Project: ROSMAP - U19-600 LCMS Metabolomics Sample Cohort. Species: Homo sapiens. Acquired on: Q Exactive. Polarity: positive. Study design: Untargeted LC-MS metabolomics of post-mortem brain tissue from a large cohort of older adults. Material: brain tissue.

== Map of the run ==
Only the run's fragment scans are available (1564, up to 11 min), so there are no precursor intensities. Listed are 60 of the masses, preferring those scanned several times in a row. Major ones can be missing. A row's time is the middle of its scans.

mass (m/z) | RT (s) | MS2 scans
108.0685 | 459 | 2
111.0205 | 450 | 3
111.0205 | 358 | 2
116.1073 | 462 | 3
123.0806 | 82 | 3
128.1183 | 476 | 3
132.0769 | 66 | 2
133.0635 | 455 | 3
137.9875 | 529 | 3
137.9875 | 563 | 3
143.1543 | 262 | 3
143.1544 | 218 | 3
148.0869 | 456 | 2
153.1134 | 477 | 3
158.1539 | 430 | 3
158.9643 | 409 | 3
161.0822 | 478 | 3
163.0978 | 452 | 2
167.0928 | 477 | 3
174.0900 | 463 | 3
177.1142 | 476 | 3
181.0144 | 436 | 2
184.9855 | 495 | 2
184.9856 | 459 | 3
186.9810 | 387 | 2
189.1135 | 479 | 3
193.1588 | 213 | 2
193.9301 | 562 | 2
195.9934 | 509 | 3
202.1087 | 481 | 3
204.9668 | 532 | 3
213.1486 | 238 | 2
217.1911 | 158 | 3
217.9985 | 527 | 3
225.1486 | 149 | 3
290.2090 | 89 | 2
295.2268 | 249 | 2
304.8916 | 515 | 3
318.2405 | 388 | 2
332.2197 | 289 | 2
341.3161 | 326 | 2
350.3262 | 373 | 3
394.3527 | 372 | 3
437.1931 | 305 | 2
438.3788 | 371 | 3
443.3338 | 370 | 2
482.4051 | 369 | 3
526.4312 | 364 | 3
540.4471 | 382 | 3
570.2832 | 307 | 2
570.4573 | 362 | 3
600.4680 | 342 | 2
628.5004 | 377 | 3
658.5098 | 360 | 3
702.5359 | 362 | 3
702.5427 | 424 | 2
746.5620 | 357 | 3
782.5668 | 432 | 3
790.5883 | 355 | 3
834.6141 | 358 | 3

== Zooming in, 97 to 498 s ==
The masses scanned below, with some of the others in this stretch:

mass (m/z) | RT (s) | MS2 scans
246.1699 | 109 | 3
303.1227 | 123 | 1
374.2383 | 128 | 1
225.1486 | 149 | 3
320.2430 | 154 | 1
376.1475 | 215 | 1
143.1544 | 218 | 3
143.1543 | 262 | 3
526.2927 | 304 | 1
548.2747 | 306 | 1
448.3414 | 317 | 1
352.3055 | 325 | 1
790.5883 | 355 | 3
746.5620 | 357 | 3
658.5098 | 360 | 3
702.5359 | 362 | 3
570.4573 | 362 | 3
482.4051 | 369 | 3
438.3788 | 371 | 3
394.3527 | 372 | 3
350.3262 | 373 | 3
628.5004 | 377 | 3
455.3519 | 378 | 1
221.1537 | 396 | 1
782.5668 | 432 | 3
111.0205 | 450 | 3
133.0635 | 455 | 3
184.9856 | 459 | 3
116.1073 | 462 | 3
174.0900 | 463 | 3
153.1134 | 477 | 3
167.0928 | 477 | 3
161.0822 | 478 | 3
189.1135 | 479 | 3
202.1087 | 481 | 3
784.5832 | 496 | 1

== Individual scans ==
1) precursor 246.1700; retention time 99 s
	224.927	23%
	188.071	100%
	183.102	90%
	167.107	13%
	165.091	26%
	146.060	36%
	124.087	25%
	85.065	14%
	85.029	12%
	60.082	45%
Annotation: Composition C12H24NO4+; not identified further. Confidence 0.97. Class: Carboxylic acids and derivatives. This scan alone may not settle the call.
Annotated peaks:
- m/z 60.082 C3H10N+
- m/z 85.029 C4H5O2+
- m/z 85.065 C5H9O+
- m/z 165.091 C10H13O2+
- m/z 167.107 C10H15O2+
- m/z 183.102 C10H15O3+

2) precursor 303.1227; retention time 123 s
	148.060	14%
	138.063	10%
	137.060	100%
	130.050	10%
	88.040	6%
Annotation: Ion C17H19O5+, likely [M+H]+ of C17H18O5; structure open. Confidence 0.93.
Annotated peaks:
- m/z 137.060 C8H9O2+

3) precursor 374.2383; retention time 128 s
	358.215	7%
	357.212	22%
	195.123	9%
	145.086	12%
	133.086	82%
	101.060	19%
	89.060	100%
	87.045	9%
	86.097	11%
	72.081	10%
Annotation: Ion C15H36NO9+, likely [M+NH4]+ of C15H32O9; structure open. Confidence 0.96. Class: Glycerolipids.
Annotated peaks:
- m/z 87.045 C4H7O2+
- m/z 89.060 C4H9O2+
- m/z 101.060 C5H9O2+
- m/z 133.086 C6H13O3+
- m/z 145.086 C7H13O3+
- m/z 195.123 C8H19O5+
- m/z 357.212 C15H33O9+
Possible structures for C15H32O9 [M+NH4]+ (probability):
- 1,3-bis[2-[2-(2-hydroxyethoxy)ethoxy]ethoxy]propan-2-ol, OCCOCCOCCOCC(O)COCCOCCOCCO: 32%
- OCCOCCOCC(COCCOCCO)OCCOCCO: 7%
- OCCOCCOCCOCCOCCOCCOCC(O)CO: 4%
- something else: 57%

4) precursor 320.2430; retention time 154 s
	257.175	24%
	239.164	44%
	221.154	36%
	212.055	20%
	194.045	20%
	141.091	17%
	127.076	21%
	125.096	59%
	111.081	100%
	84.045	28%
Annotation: Composition C16H34NO5+; not identified further. Confidence 0.93.
Annotated peaks:
- m/z 111.081 C7H11O+
- m/z 125.096 C8H13O+
- m/z 127.076 C7H11O2+
- m/z 141.091 C8H13O2+
- m/z 221.154 C14H21O2+
- m/z 239.164 C14H23O3+
- m/z 257.175 C14H25O4+

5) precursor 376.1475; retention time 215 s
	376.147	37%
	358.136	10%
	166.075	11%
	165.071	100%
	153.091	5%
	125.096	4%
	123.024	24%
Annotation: Composition C21H24ClFNO2+; not identified further. Confidence 0.99. Class: Organooxygen compounds.
Annotated peaks:
- m/z 125.096 C8H13O+
- m/z 153.091 C9H13O2+
- m/z 376.147 C21H24ClFNO2+ precursor

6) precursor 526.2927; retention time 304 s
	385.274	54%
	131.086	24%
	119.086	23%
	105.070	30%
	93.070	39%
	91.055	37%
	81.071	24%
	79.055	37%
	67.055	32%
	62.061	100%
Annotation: LPE 22:6, C27H44NO7P, [M+H]+; lysophosphatidylethanolamine by its class-specific fragments.
Annotated peaks:
- m/z 62.061 C2H8NO+
- m/z 67.055 C5H7+
- m/z 79.055 C6H7+
- m/z 81.071 C6H9+
- m/z 91.055 C7H7+
- m/z 93.070 C7H9+
- m/z 105.070 C8H9+
- m/z 119.086 C9H11+
- m/z 131.086 C10H11+
- m/z 385.274 C25H37O3+

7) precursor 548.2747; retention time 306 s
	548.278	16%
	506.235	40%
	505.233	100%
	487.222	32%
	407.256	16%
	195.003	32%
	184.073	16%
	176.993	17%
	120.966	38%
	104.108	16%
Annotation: Comes out with scan 6, and together they fit one molecule, C27H44NO7P, as [M+H]+ there and [M+Na]+ here. The ion is then C27H44NNaO7P+.
Annotated peaks:
- m/z 104.108 C5H14NO+
- m/z 176.993 C3H7NaO5P+
- m/z 195.003 C3H9NaO6P+
- m/z 407.256 C25H36NaO3+
- m/z 505.233 C25H39NaO7P+
- m/z 548.278 C27H44NNaO7P+ precursor

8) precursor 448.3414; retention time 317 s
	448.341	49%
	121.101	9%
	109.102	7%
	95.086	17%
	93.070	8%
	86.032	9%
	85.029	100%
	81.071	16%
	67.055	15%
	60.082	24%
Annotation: Composition C27H46NO4+; not identified further. Confidence 1.00. Class: Fatty Acyls.
Annotated peaks:
- m/z 60.082 C3H10N+
- m/z 67.055 C5H7+
- m/z 81.071 C6H9+
- m/z 85.029 C4H5O2+
- m/z 93.070 C7H9+
- m/z 95.086 C7H11+
- m/z 109.102 C8H13+
- m/z 121.101 C9H13+
- m/z 448.341 C27H46NO4+ precursor

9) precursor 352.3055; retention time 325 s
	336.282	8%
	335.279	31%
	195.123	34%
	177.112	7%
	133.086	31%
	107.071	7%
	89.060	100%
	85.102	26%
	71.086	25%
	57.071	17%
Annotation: Ion C18H42NO5+, likely [M+NH4]+ of C18H38O5; structure open. Confidence 0.94. Class: Organooxygen compounds.
Annotated peaks:
- m/z 57.071 C4H9+
- m/z 71.086 C5H11+
- m/z 85.102 C6H13+
- m/z 107.071 C4H11O3+
- m/z 195.123 C8H19O5+
Possible structures for C18H38O5 [M+NH4]+ (probability):
- 2-[2-[2-(2-decoxyethoxy)ethoxy]ethoxy]ethanol, CCCCCCCCCCOCCOCCOCCOCCO: 37%
- 2-[2-[2-[2-(8-methylnonoxy)ethoxy]ethoxy]ethoxy]ethanol, CC(C)CCCCCCCOCCOCCOCCOCCO: 5%
- something else: 58%

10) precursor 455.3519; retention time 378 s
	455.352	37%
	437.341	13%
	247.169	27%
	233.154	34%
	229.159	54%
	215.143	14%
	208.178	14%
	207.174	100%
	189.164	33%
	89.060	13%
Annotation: Tentative composition C30H47O3+. Confidence 0.76.
Annotated peaks:
- m/z 189.164 C14H21+
- m/z 207.174 C14H23O+
- m/z 215.143 C15H19O+
- m/z 229.159 C16H21O+
- m/z 233.154 C15H21O2+
- m/z 247.169 C16H23O2+
- m/z 455.352 C30H47O3+ precursor

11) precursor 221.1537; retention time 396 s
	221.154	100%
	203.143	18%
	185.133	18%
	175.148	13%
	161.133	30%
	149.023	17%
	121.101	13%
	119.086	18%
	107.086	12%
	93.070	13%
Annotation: Composition C14H21O2+; not identified further. Confidence 1.00.
Annotated peaks:
- m/z 93.070 C7H9+
- m/z 107.086 C8H11+
- m/z 119.086 C9H11+
- m/z 121.101 C9H13+
- m/z 161.133 C12H17+
- m/z 175.148 C13H19+
- m/z 185.133 C14H17+
- m/z 203.143 C14H19O+
- m/z 221.154 C14H21O2+ precursor

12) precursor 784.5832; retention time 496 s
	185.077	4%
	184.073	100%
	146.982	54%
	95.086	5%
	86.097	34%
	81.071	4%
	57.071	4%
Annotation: Composition C42H84NNaO8P+; not identified further. Confidence 0.95. Class: Glycerophospholipids.
Annotated peaks:
- m/z 57.071 C4H9+
- m/z 81.071 C6H9+
- m/z 86.097 C5H12N+
- m/z 95.086 C7H11+
- m/z 146.982 C2H5NaO4P+

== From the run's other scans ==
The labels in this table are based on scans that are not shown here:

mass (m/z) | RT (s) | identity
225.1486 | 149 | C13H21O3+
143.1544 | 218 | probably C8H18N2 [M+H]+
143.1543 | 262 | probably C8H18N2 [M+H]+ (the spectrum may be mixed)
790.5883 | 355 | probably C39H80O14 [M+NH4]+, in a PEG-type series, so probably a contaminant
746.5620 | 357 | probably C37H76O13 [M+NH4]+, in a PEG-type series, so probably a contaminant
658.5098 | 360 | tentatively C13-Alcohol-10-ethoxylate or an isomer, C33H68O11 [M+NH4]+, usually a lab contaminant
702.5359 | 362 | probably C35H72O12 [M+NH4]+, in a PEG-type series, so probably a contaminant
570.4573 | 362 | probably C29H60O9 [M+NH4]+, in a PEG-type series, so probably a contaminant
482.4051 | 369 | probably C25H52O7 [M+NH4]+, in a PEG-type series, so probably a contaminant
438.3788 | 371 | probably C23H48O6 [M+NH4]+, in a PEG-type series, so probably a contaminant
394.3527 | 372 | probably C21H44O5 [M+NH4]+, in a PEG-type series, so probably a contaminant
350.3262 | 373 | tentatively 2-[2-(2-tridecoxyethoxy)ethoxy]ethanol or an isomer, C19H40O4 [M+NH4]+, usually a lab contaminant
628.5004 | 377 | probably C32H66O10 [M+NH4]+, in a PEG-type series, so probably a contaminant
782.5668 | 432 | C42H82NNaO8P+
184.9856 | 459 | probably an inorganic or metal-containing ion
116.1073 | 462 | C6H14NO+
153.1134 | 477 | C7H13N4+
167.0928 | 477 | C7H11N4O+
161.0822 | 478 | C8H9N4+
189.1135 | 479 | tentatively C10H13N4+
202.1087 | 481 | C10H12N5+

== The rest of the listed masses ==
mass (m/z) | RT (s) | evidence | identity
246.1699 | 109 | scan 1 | probably C12H24NO4+
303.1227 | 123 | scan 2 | probably C17H18O5 [M+H]+
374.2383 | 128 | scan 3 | probably C15H32O9 [M+NH4]+
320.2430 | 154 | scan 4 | C16H34NO5+
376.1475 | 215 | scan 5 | C21H24ClFNO2+
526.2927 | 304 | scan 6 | LPE 22:6, C27H44NO7P [M+H]+
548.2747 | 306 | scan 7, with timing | probably [M+Na]+ of the molecule that gives 526.2927 (LPE 22:6)
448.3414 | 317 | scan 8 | C27H46NO4+
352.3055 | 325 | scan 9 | probably C18H38O5 [M+NH4]+
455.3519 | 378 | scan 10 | tentatively C30H47O3+
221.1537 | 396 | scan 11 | C14H21O2+
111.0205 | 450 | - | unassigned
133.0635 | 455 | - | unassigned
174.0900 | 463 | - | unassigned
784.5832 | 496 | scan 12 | C42H84NNaO8P+

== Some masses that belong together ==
- At 304 s, 2 masses probably come from one molecule, LPE 22:6 (C27H44NO7P): 526.2927 [M+H]+ and 548.2747 [M+Na]+.